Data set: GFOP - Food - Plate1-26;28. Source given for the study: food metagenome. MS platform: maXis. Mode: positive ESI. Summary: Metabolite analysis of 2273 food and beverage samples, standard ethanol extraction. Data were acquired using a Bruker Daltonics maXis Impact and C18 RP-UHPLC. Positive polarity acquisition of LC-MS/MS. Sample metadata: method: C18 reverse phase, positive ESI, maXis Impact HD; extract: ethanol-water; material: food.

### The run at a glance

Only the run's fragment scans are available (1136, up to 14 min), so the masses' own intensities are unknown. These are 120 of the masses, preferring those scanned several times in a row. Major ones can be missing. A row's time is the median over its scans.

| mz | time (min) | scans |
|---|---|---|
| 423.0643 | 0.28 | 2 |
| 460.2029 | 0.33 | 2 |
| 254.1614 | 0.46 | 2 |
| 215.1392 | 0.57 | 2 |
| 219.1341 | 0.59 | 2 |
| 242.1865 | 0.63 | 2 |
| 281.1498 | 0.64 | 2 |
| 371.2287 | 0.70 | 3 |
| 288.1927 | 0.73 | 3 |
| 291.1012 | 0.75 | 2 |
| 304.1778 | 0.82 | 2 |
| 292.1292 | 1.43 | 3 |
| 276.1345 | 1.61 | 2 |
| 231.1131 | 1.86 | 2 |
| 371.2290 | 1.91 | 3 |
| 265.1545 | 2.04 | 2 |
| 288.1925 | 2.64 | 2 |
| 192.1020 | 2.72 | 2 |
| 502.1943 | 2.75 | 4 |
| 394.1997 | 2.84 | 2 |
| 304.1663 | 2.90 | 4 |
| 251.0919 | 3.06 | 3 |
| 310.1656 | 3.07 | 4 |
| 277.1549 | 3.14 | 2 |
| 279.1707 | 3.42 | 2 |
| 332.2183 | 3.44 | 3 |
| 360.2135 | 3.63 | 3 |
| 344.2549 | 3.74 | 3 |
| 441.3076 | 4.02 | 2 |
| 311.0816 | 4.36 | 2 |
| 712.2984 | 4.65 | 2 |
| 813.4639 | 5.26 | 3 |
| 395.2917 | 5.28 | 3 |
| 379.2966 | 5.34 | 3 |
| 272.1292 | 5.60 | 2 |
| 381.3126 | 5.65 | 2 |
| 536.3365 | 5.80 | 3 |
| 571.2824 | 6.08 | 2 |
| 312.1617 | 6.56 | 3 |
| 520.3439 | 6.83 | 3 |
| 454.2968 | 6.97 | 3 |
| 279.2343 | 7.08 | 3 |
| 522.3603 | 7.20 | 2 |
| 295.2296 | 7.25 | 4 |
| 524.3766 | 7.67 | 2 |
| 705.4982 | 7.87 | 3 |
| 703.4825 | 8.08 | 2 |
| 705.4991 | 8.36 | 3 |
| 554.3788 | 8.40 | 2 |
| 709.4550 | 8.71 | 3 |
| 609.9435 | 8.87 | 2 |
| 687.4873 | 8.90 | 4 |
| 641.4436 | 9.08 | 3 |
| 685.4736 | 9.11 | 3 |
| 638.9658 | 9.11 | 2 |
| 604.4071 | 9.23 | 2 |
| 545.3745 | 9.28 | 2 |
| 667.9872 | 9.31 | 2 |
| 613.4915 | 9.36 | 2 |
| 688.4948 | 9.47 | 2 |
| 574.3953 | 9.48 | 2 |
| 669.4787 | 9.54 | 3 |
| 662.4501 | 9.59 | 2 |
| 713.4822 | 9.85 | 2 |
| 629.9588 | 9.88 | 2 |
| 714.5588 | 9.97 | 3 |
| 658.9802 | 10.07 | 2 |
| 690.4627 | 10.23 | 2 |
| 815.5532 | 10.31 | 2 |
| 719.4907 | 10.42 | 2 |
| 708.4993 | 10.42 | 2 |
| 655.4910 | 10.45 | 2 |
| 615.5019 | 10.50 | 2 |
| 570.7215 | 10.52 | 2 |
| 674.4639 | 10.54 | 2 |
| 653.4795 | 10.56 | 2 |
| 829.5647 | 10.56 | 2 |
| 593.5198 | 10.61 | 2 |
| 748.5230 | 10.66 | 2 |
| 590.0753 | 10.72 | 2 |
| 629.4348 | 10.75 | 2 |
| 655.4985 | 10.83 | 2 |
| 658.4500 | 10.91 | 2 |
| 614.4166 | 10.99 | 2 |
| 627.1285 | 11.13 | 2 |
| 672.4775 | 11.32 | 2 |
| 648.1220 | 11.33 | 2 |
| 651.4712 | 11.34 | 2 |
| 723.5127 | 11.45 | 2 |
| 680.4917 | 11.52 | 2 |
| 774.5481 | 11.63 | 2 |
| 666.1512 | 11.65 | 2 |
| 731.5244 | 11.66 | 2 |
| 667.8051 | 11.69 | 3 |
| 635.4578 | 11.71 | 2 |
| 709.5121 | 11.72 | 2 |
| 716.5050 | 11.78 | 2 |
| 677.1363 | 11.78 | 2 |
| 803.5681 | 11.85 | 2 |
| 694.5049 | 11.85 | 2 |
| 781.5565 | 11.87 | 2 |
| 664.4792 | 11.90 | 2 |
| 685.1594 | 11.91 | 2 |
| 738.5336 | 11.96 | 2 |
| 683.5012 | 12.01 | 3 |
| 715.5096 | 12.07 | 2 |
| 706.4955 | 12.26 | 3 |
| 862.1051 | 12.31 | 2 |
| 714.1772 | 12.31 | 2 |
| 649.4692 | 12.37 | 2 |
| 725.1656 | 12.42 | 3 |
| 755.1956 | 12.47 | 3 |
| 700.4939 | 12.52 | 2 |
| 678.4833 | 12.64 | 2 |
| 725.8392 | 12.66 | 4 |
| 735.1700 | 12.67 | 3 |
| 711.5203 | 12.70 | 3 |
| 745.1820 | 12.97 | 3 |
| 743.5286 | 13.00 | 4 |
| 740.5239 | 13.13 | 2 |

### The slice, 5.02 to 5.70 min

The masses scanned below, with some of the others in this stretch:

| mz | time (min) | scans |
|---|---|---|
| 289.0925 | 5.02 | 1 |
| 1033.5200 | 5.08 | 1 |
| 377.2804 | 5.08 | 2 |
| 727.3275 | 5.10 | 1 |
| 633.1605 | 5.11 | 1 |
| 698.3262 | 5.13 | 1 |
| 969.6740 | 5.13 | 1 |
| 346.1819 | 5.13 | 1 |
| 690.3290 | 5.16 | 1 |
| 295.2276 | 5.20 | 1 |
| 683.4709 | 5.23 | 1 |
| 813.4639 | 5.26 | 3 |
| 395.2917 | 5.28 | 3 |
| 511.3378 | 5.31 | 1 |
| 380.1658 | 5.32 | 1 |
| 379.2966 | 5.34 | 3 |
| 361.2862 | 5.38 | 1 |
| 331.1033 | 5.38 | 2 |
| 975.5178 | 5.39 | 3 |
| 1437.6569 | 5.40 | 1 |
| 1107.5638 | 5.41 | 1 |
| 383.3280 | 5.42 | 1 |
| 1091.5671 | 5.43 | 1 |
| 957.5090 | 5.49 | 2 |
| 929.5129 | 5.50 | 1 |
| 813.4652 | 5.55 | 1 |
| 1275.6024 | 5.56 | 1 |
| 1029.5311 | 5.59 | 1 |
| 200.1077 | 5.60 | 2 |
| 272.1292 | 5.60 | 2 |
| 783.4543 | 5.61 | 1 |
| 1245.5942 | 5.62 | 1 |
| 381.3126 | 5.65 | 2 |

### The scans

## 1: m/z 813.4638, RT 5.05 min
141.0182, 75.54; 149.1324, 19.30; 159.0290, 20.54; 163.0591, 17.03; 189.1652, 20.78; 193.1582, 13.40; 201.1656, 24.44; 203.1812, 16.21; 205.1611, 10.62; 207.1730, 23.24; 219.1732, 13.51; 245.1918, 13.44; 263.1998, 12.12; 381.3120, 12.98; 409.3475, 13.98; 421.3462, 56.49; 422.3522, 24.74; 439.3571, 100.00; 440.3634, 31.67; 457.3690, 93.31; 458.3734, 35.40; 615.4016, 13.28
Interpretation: [M+H]+ of C42H68O15; a weak lead is Kudzusaponin SA1, CC1(C)CC2C3=CCC4C5(C)CCC(OC6OC(C(=O)O)C(O)C(O)C6OC6OC(CO)C(O)C(O)C6O)C(C)(CO)C5CCC4(C)C3(C)CCC2(C)C(O)C1O or something close to it.
Assigned peaks:
- 141.0182: C6H5O4+
- 149.1324: C11H17+
- 159.0290: C6H7O5+
- 189.1652: C14H21+
- 193.1582: C13H21O+
- 201.1656: C15H21+
- 203.1812: C15H23+
- 219.1732: C15H23O+
- 245.1918: C17H25O+
- 263.1998: C17H27O2+
- 409.3475: C29H45O+
- 421.3462: C30H45O+
- 439.3571: C30H47O2+
- 457.3690: C30H49O3+
- 615.4016: C40H55O5+
Structure candidates for C42H68O15 [M+H]+, most likely first:
- Kudzusaponin SA1, CC1(C)CC2C3=CCC4C5(C)CCC(OC6OC(C(=O)O)C(O)C(O)C6OC6OC(CO)C(O)C(O)C6O)C(C)(CO)C5CCC4(C)C3(C)CCC2(C)C(O)C1O (0.35)
- CC1(CO)CCC2(CO)C(O)CC3(C)C(=CCC4C5(C)CCC(OC6OC(C(=O)O)C(O)C(OC7OC(CO)C(O)C(O)C7O)C6O)C(C)(C)C5CCC43C)C2C1 (0.04)
- CC1(CO)CC(O)C2(C)CCC3(C)C(=CCC4C5(C)CCC(OC6OC(C(=O)O)C(O)C(O)C6OC6OC(CO)C(O)C(O)C6O)C(C)(CO)C5CCC43C)C2C1 (0.04)
- not listed (0.57)

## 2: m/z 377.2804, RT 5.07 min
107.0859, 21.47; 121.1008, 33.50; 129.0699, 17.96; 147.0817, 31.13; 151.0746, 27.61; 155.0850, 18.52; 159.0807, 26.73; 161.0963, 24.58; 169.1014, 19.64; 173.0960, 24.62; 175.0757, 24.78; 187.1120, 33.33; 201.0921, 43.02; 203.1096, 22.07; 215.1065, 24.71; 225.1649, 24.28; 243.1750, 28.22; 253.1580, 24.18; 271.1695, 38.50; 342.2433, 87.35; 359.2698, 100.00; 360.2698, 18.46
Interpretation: Ion C22H37N2O3+, likely [M+H]+ of C22H36N2O3; structure open.
Assigned peaks:
- 107.0859: C8H11+
- 121.1008: C9H13+
- 129.0699: C10H9+
- 147.0817: C10H11O+
- 151.0746: C9H11O2+
- 155.0850: C12H11+
- 159.0807: C11H11O+
- 161.0963: C11H13O+
- 169.1014: C13H13+
- 173.0960: C12H13O+
- 175.0757: C11H11O2+
- 187.1120: C13H15O+ (C9H22N2O2 lost)
- 201.0921: C13H13O2+
- 243.1750: C17H23O+ (C5H14N2O2 lost)
- 342.2433: C22H32NO2+ (H2O + NH3 lost)
- 359.2698: C22H35N2O2+ (H2O lost)

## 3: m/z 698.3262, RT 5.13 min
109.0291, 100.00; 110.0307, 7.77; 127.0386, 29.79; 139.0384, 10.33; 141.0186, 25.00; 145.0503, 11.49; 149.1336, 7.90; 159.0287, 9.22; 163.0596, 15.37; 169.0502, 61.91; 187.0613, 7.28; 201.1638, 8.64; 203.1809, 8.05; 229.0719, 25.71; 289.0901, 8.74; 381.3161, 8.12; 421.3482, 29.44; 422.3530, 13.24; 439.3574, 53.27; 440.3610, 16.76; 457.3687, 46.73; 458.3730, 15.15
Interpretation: By mass alone: 149.1336 C11H17+. No confident formula. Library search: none.

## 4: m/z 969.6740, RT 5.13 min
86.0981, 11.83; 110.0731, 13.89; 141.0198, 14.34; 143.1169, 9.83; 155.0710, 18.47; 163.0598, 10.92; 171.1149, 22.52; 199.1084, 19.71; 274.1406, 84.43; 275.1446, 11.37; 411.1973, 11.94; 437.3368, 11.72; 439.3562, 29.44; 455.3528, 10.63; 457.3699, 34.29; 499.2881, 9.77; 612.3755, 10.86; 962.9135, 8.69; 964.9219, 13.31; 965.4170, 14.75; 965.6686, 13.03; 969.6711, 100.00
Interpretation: No confident formula. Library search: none.

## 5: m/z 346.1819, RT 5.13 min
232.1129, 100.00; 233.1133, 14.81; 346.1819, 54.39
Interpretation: Ion formula probably C23H24NO2+. A better scan would help confirm this.
Assigned peaks:
- 232.1129: C17H14N+ (C6H10O2 lost)
- 346.1819: C23H24NO2+ precursor

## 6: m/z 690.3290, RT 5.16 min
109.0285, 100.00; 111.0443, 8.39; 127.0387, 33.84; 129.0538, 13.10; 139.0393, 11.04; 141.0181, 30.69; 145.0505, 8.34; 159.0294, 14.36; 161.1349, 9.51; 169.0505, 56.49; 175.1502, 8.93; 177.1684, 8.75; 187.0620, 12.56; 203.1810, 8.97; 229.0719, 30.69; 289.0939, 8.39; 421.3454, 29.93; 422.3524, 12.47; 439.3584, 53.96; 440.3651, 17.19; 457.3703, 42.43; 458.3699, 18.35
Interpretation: Ion formula probably C40H44N5O6+. Another ion of the same compound would help confirm this.
Assigned peaks:
- 109.0285: C6H5O2+
- 111.0443: C6H7O2+
- 127.0387: C6H7O3+
- 139.0393: C7H7O3+
- 141.0181: C6H5O4+
- 203.1810: C15H23+
- 289.0939: C13H13N4O4+

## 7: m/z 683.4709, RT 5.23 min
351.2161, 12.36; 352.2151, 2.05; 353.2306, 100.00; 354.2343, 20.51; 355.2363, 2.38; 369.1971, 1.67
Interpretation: Ion formula probably C36H68NaO10+.

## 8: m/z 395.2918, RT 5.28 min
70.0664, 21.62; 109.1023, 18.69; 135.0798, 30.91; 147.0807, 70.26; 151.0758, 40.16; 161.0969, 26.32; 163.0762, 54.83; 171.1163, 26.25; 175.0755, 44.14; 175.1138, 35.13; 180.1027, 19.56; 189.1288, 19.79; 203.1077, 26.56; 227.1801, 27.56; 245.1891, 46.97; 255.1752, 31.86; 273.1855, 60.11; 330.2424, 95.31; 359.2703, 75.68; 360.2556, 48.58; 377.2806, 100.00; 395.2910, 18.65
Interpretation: Ion C22H39N2O4+, likely [M+H]+ of C22H38N2O4; structure open.
Assigned peaks:
- 70.0664: C4H8N+
- 109.1023: C8H13+
- 135.0798: C9H11O+
- 147.0807: C10H11O+
- 151.0758: C9H11O2+
- 161.0969: C11H13O+
- 163.0762: C10H11O2+
- 171.1163: C13H15+
- 175.0755: C11H11O2+
- 180.1027: C10H14NO2+
- 189.1288: C13H17O+
- 203.1077: C13H15O2+
- 245.1891: C17H25O+ (C5H14N2O3 lost)
- 330.2424: C21H32NO2+
- 359.2703: C22H35N2O2+ (2 H2O lost)
- 360.2556: C22H34NO3+ (H2O + NH3 lost)
- 377.2806: C22H37N2O3+ (H2O lost)
- 395.2910: C22H39N2O4+ precursor

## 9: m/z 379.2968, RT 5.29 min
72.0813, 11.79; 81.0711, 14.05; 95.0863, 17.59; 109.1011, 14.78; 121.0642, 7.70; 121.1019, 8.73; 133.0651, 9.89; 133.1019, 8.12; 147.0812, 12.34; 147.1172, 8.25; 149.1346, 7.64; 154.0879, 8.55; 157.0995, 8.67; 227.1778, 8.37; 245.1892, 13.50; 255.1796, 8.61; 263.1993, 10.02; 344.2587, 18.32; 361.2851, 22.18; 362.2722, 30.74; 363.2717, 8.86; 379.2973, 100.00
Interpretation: Ion formula C22H39N2O3+; adduct and structure open.
Assigned peaks:
- 72.0813: C4H10N+
- 81.0711: C6H9+
- 95.0863: C7H11+
- 109.1011: C8H13+
- 121.0642: C8H9O+
- 121.1019: C9H13+
- 133.0651: C9H9O+
- 133.1019: C10H13+
- 147.0812: C10H11O+
- 147.1172: C11H15+
- 154.0879: C8H12NO2+
- 227.1778: C12H23N2O2+ (C10H16O lost)
- 245.1892: C17H25O+ (C5H14N2O2 lost)
- 263.1993: C17H27O2+ (C5H12N2O lost)
- 344.2587: C22H34NO2+ (H2O + NH3 lost)
- 361.2851: C22H37N2O2+ (H2O lost)
- 362.2722: C22H36NO3+ (NH3 lost)
- 379.2973: C22H39N2O3+ precursor

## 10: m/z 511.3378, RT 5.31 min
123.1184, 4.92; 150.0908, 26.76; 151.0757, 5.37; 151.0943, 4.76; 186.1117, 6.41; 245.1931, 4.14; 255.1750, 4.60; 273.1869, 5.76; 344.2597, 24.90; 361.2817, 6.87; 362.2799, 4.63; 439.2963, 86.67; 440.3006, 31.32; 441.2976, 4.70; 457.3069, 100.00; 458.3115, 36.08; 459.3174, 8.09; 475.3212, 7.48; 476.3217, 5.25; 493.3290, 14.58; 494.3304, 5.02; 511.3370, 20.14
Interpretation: Ion C27H47N2O7+, likely [M+H]+ of C27H46N2O7; structure open.
Assigned peaks:
- 123.1184: C9H15+
- 150.0908: C9H12NO+
- 151.0757: C9H11O2+
- 186.1117: C9H16NO3+
- 255.1750: C18H23O+
- 273.1869: C18H25O2+
- 344.2597: C22H34NO2+ (C5H13NO5 lost)
- 439.2963: C27H39N2O3+
- 441.2976: C23H41N2O6+ (C4H6O lost)
- 457.3069: C27H41N2O4+ (3 H2O lost)
- 475.3212: C27H43N2O5+ (2 H2O lost)
- 493.3290: C27H45N2O6+ (H2O lost)
- 511.3370: C27H47N2O7+ precursor

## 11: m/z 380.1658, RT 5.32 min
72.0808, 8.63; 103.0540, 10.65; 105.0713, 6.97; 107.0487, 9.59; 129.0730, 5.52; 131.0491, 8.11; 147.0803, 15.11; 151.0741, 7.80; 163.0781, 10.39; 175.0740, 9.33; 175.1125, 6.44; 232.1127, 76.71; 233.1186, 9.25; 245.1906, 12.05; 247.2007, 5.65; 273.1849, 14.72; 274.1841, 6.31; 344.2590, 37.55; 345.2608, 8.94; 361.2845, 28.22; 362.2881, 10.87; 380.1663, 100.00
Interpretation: By mass alone: 105.0713 C8H9+, 103.0540 C8H7+, 72.0808 C4H10N+. No confident formula. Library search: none.

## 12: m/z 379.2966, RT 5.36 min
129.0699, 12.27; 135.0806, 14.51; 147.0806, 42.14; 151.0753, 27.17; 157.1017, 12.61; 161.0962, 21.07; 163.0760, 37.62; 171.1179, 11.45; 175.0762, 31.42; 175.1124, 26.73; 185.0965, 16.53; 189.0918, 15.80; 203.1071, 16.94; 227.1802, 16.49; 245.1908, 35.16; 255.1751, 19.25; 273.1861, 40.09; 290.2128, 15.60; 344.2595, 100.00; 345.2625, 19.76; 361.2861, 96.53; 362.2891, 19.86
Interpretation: Ion formula probably C22H39N2O3+.
Assigned peaks:
- 129.0699: C10H9+
- 135.0806: C9H11O+
- 147.0806: C10H11O+
- 151.0753: C9H11O2+
- 157.1017: C12H13+
- 161.0962: C11H13O+
- 163.0760: C10H11O2+
- 171.1179: C13H15+
- 175.0762: C11H11O2+
- 175.1124: C12H15O+
- 185.0965: C13H13O+
- 189.0918: C12H13O2+
- 203.1071: C13H15O2+
- 245.1908: C17H25O+ (C5H14N2O2 lost)
- 290.2128: C18H28NO2+ (C4H11NO lost)
- 344.2595: C22H34NO2+ (H2O + NH3 lost)
- 361.2861: C22H37N2O2+ (H2O lost)

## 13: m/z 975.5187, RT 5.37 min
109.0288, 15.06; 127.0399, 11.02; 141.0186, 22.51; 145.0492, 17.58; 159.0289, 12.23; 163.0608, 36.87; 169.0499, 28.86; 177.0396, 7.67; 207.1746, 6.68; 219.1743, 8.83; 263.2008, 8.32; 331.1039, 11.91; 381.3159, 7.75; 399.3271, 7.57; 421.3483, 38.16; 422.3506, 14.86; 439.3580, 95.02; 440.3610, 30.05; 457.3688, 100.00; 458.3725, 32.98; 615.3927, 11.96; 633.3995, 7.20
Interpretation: Ion C48H79O20+, likely [M+H]+ of C48H78O20; structure open.
Assigned peaks:
- 109.0288: C6H5O2+
- 127.0399: C6H7O3+
- 141.0186: C6H5O4+
- 145.0492: C6H9O4+
- 159.0289: C6H7O5+
- 163.0608: C6H11O5+
- 169.0499: C8H9O4+
- 177.0396: C6H9O6+
- 207.1746: C14H23O+
- 219.1743: C15H23O+
- 263.2008: C17H27O2+
- 331.1039: C14H19O9+
- 381.3159: C27H41O+
- 399.3271: C27H43O2+
- 421.3483: C30H45O+
- 439.3580: C30H47O2+
- 457.3688: C30H49O3+
- 633.3995: C36H57O9+

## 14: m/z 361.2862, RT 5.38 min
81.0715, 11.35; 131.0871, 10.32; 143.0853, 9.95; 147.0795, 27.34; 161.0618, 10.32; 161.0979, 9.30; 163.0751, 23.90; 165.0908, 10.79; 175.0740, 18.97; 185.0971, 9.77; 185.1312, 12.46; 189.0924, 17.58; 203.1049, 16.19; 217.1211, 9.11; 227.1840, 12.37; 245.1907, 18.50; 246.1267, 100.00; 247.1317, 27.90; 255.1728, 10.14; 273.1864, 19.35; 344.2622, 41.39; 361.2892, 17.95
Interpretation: Ion formula C22H37N2O2+; adduct and structure open. A better scan would help confirm this.

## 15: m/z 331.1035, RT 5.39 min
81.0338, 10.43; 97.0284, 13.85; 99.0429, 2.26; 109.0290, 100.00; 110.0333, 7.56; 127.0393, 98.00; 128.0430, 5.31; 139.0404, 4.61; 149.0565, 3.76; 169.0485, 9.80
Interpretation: Ion formula C14H19O9+; adduct and structure open.
Assigned peaks:
- 81.0338: C5H5O+
- 97.0284: C5H5O2+
- 109.0290: C6H5O2+
- 127.0393: C6H7O3+
- 139.0404: C7H7O3+ (C7H12O6 lost)
Structure candidates for C14H20O10 [M+H-H2O]+, most likely first:
- CC(=O)OCC1OC(O)C(OC(C)=O)C(OC(C)=O)C1OC(C)=O (0.18)
- not listed (0.82)

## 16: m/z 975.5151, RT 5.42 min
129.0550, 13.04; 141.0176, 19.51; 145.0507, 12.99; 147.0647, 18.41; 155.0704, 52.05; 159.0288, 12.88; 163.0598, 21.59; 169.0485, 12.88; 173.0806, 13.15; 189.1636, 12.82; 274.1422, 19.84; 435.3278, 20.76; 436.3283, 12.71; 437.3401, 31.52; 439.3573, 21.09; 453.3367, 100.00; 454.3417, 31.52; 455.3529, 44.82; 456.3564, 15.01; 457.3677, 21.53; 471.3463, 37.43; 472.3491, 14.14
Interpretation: Ion formula probably C48H79O20+.
Assigned peaks:
- 129.0550: C6H9O3+
- 141.0176: C6H5O4+
- 145.0507: C6H9O4+
- 147.0647: C6H11O4+
- 155.0704: C8H11O3+
- 159.0288: C6H7O5+
- 163.0598: C6H11O5+
- 173.0806: C8H13O4+
- 189.1636: C14H21+
- 435.3278: C30H43O2+
- 437.3401: C30H45O2+
- 439.3573: C30H47O2+
- 453.3367: C30H45O3+
- 455.3529: C30H47O3+
- 457.3677: C30H49O3+
- 471.3463: C30H47O4+
Structure candidates for C48H78O20 [M+H]+, most likely first:
- 3-Glu(1,3)Glu-28-Glu Bayogenin (NMR), CC1(C)CCC2(C(=O)OC3OC(CO)C(O)C(O)C3O)CCC3(C)C(=CCC4C5(C)CC(O)C(OC6OC(CO)C(O)C(OC7OC(CO)C(O)C(O)C7O)C6O)C(C)(CO)C5CCC43C)C2C1 (0.10)
- CC1(C)CCC2(C(=O)O)CCC3(C)C(=CCC4C5(C)CC(O)C(OC6OC(CO)C(O)C(OC7OC(CO)C(O)C(OC8OC(CO)C(O)C(O)C8O)C7O)C6O)C(C)(CO)C5CCC43C)C2C1 (0.04)
- not listed (0.86)

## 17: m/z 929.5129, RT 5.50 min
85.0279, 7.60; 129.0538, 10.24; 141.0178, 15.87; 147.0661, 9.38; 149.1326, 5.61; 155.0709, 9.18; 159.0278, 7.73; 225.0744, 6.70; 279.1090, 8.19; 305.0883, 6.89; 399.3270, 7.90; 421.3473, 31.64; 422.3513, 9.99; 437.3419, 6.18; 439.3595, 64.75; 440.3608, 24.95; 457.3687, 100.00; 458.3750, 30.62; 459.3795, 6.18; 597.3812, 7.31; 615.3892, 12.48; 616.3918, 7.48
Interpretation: Ion C47H77O18+, likely [M+H]+ of C47H76O18; structure open.
Assigned peaks:
- 85.0279: C4H5O2+
- 129.0538: C6H9O3+
- 141.0178: C6H5O4+
- 147.0661: C6H11O4+
- 149.1326: C11H17+
- 155.0709: C8H11O3+
- 279.1090: C11H19O8+
- 305.0883: C12H17O9+
- 399.3270: C27H43O2+
- 421.3473: C30H45O+
- 437.3419: C30H45O2+
- 439.3595: C30H47O2+
- 457.3687: C30H49O3+
- 615.3892: C36H55O8+
Structure candidates for C47H76O18 [M+H]+, most likely first:
- CC1OC(OC2C(OC3C(OC4CCC5(C)C(CCC6(C)C5CC=C5C7CC(C)(CO)CC(O)C7(C)CCC56C)C4(C)CO)OC(C(=O)O)C(O)C3O)OCC(O)C2O)C(O)C(O)C1O (0.28)
- CC1OC(OC2C(OC3C(OC4CCC5(C)C(CCC6(C)C5CC=C5C7CC(C)(C)C(O)C(O)C7(C)CCC56C)C4(C)CO)OC(C(=O)O)C(O)C3O)OCC(O)C2O)C(O)C(O)C1O (0.03)
- not listed (0.69)

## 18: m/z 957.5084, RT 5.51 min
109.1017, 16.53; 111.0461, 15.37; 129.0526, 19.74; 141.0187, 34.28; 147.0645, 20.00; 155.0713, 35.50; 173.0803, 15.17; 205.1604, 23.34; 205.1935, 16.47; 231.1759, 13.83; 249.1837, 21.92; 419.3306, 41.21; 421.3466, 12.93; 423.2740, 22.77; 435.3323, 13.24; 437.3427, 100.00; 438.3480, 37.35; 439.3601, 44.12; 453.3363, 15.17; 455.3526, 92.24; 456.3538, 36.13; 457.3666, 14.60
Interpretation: Ion C48H77O19+, likely [M+H]+ of C48H76O19; structure open.
Assigned peaks:
- 109.1017: C8H13+
- 141.0187: C6H5O4+
- 147.0645: C6H11O4+
- 155.0713: C8H11O3+
- 173.0803: C8H13O4+
- 205.1604: C14H21O+
- 231.1759: C16H23O+
- 249.1837: C16H25O2+
- 419.3306: C30H43O+
- 421.3466: C30H45O+
- 423.2740: C24H39O6+
- 435.3323: C23H47O7+
- 437.3427: C30H45O2+
- 439.3601: C30H47O2+
- 453.3363: C30H45O3+
- 455.3526: C30H47O3+
- 457.3666: C30H49O3+
Structure candidates for C48H76O19 [M+H]+, most likely first:
- CC1OC(OC2C(OC3C(OC4CCC5(C)C(CCC6(C)C5CC=C5C7CC(C)(C)CC(O)C7(C)CC(=O)C56C)C4(C)CO)OC(C(=O)O)C(O)C3O)OC(CO)C(O)C2O)C(O)C(O)C1O (0.25)
- CC1OC(OC2C(OC3C(OC4CCC5(C)C(CCC6(C)C5CC=C5C7CC(C)(C)CC(O)C7(C)C(=O)CC56CO)C4(C)C)OC(C(=O)O)C(O)C3O)OC(CO)C(O)C2O)C(O)C(O)C1O (0.03)
- not listed (0.72)

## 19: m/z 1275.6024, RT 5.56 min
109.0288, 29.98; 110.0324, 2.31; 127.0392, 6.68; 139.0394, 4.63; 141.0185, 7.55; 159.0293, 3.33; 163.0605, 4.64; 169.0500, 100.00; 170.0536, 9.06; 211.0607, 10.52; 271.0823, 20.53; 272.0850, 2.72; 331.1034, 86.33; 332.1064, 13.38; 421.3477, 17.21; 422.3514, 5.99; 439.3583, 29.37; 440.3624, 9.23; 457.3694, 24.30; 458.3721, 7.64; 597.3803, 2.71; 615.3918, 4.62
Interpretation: Likely Soyasaponin Af, CC(=O)OCC1OC(OC2C(O)COC(OC3C(O)C(C)(C)CC4C5=CCC6C7(C)CCC(OC8OC(C(=O)O)C(O)C(O)C8OC8OC(CO)C(O)C(O)C8O)C(C)(CO)C7CCC6(C)C5(C)CCC43C)C2O)C(OC(C)=O)C(OC(C)=O)C1OC(C)=O or a close isomer (C61H94O28, [M+H]+).
Assigned peaks:
- 109.0288: C6H5O2+
- 127.0392: C6H7O3+
- 139.0394: C7H7O3+
- 141.0185: C6H5O4+
- 163.0605: C6H11O5+
- 169.0500: C8H9O4+
- 211.0607: C10H11O5+
- 271.0823: C12H15O7+
- 331.1034: C14H19O9+
- 421.3477: C30H45O+
- 439.3583: C30H47O2+
- 457.3694: C30H49O3+

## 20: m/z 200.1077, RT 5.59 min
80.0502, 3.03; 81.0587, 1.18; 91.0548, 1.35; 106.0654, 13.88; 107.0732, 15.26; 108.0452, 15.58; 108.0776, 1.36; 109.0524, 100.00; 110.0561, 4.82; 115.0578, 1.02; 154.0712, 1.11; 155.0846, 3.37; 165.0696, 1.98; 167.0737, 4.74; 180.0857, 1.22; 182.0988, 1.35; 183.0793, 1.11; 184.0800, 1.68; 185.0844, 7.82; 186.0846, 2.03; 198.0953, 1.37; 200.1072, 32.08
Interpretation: Ion C13H14NO+, likely [M+H]+ of C13H13NO; structure open.
Assigned peaks:
- 106.0654: C7H8N+ (C6H6O lost)
- 107.0732: C7H9N+•
- 108.0452: C6H6NO+ (C7H8 lost)
- 109.0524: C6H7NO+•
- 200.1072: C13H14NO+ precursor

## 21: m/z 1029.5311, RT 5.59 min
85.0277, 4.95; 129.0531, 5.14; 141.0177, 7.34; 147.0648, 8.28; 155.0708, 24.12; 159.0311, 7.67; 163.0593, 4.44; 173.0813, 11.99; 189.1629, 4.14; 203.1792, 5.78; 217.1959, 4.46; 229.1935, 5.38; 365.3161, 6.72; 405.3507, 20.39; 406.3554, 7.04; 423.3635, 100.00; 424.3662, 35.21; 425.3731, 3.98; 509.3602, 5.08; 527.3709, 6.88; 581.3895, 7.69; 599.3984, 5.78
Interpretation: Likely Pisumsaponin I, CC1OC(OC2C(OC3C(OC4CCC5(C)C(CCC6(C)C5CC=C5C7CC(C)(C)CC(OC(=O)CC(=O)O)C7(C)CCC56C)C4(C)CO)OC(C(=O)O)C(O)C3O)OC(CO)C(O)C2O)C(O)C(O)C1O or a close isomer (C51H80O21, [M+H]+).
Assigned peaks:
- 85.0277: C4H5O2+
- 141.0177: C6H5O4+
- 147.0648: C6H11O4+
- 155.0708: C8H11O3+
- 163.0593: C6H11O5+
- 173.0813: C8H13O4+
- 189.1629: C14H21+
- 203.1792: C15H23+
- 217.1959: C16H25+
- 405.3507: C30H45+
- 423.3635: C30H47O+
- 509.3602: C33H49O4+

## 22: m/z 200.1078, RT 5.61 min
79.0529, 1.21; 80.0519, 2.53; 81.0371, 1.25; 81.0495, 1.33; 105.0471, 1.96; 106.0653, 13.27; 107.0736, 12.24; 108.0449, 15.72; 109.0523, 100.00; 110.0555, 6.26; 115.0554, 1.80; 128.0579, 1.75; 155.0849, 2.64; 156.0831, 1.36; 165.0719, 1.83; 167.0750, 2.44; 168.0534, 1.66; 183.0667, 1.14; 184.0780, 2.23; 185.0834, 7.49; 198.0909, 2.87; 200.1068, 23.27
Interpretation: [M+H]+ of C13H13NO; a weak lead is 3-(4-methylanilino)phenol, Cc1ccc(Nc2cccc(O)c2)cc1 or something close to it.
Assigned peaks:
- 106.0653: C7H8N+ (C6H6O lost)
- 107.0736: C7H9N+•
- 108.0449: C6H6NO+ (C7H8 lost)
- 109.0523: C6H7NO+•
- 200.1068: C13H14NO+ precursor

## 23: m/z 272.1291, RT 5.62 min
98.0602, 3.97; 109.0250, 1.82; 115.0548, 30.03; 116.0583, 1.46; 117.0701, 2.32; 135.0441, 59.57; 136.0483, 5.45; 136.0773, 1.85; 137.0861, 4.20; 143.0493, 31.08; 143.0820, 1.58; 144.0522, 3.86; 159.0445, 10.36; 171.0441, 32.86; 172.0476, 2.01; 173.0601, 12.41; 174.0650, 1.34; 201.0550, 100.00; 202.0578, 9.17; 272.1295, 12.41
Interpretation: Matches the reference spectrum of Piperyline. Formula C16H17NO3, ion [M+H]+, structure c1(C=CC=CC(=O)N2CCCC2)ccc2c(c1)OCO2. Isomers are not excluded.
Assigned peaks:
- 98.0602: C5H8NO+ from *C(=O)N1CCCC1
- 115.0548: C9H7+ (C7H11NO3 lost)
- 117.0701: C9H9+ (C7H9NO3 lost)
- 135.0441: C8H7O2+ (C8H11NO lost)
- 143.0493: C10H7O+ (C6H11NO2 lost)
- 159.0445: C10H7O2+ (C6H11NO lost)
- 171.0441: C11H7O2+ (C5H11NO lost)
- 173.0601: C11H9O2+ from *C=CC=Cc1ccc2c(c1)OCO2
- 201.0550: C12H9O3+ from *C(=O)C=CC=Cc1ccc2c(c1)OCO2
- 272.1295: C16H18NO3+ precursor

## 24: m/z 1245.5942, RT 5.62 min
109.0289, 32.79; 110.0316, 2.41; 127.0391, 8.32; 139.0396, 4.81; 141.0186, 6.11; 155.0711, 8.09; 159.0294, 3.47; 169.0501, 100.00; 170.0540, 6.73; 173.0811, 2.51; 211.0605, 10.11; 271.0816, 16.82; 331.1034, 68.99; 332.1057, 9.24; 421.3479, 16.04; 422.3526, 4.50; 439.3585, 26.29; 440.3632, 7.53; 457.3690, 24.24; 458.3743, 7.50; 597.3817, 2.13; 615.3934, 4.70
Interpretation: [M+H]+ of C60H92O27; a weak lead is Soyasaponin Ah, CC(=O)OCC1OC(OC2C(O)COC(OC3C(O)C(C)(C)CC4C5=CCC6C7(C)CCC(OC8OC(C(=O)O)C(O)C(O)C8OC8OCC(O)C(O)C8O)C(C)(CO)C7CCC6(C)C5(C)CCC43C)C2O)C(OC(C)=O)C(OC(C)=O)C1OC(C)=O or something close to it.
Assigned peaks:
- 109.0289: C6H5O2+
- 127.0391: C6H7O3+
- 139.0396: C7H7O3+
- 141.0186: C6H5O4+
- 155.0711: C8H11O3+
- 169.0501: C8H9O4+
- 211.0605: C10H11O5+
- 271.0816: C12H15O7+
- 331.1034: C14H19O9+
- 421.3479: C30H45O+
- 439.3585: C30H47O2+
- 457.3690: C30H49O3+

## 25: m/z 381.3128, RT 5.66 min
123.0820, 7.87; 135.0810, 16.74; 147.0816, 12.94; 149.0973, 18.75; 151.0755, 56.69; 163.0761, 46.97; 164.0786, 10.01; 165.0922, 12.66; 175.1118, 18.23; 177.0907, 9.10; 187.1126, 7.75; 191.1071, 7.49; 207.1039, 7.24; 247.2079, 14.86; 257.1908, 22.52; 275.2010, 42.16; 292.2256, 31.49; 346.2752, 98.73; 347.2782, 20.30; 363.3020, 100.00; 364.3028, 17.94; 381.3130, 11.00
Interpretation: Ion formula probably C22H41N2O3+.
Assigned peaks:
- 123.0820: C8H11O+
- 135.0810: C9H11O+
- 147.0816: C10H11O+
- 149.0973: C10H13O+
- 151.0755: C9H11O2+
- 163.0761: C10H11O2+
- 165.0922: C10H13O2+
- 175.1118: C12H15O+
- 177.0907: C11H13O2+
- 187.1126: C13H15O+
- 191.1071: C12H15O2+
- 247.2079: C17H27O+ (C5H14N2O2 lost)
- 292.2256: C18H30NO2+ (C4H11NO lost)
- 346.2752: C22H36NO2+ (H2O + NH3 lost)
- 363.3020: C22H39N2O2+ (H2O lost)
- 381.3130: C22H41N2O3+ precursor

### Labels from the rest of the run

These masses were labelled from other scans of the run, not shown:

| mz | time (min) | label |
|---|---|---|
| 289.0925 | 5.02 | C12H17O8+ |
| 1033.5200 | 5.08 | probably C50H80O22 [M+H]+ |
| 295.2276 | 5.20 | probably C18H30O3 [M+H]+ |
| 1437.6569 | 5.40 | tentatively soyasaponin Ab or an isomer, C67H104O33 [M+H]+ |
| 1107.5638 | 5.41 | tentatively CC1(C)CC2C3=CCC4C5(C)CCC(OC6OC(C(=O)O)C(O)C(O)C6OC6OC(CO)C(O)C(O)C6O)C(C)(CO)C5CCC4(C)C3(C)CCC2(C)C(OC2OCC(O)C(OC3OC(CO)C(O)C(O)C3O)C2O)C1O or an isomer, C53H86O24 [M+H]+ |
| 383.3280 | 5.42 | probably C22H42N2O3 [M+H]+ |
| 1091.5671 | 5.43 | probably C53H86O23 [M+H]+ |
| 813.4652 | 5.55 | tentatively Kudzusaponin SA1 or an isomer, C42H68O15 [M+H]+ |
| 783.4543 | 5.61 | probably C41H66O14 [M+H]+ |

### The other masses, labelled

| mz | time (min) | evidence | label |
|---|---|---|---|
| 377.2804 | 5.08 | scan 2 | probably C22H36N2O3 [M+H]+ |
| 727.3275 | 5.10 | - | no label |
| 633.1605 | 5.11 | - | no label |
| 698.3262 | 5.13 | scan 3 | no label |
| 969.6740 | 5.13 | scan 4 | no label |
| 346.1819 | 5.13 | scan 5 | tentatively C23H24NO2+ |
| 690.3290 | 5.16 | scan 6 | tentatively C40H44N5O6+ |
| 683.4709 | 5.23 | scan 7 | tentatively C36H68NaO10+ |
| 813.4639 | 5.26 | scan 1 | tentatively Kudzusaponin SA1 or an isomer, C42H68O15 [M+H]+ |
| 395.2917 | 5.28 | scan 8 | probably C22H38N2O4 [M+H]+ |
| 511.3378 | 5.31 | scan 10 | probably C27H46N2O7 [M+H]+ |
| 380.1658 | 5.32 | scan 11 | no label |
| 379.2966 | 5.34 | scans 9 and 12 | C22H39N2O3+ |
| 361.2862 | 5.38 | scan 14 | probably C22H37N2O2+ |
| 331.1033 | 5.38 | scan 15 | C14H19O9+ |
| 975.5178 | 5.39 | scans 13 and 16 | probably C48H78O20 [M+H]+ |
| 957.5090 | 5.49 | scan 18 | probably C48H76O19 [M+H]+ |
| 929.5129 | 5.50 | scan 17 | probably C47H76O18 [M+H]+ |
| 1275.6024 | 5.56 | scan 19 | likely Soyasaponin Af or an isomer, C61H94O28 [M+H]+ |
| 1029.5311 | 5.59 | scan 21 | likely Pisumsaponin I or an isomer, C51H80O21 [M+H]+ |
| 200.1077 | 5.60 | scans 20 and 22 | tentatively 3-(4-methylanilino)phenol or an isomer, C13H13NO [M+H]+ |
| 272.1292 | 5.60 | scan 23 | putatively Piperyline, C16H17NO3 [M+H]+ |
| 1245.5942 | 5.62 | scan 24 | tentatively Soyasaponin Ah or an isomer, C60H92O27 [M+H]+ |
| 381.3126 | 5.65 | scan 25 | tentatively C22H41N2O3+ |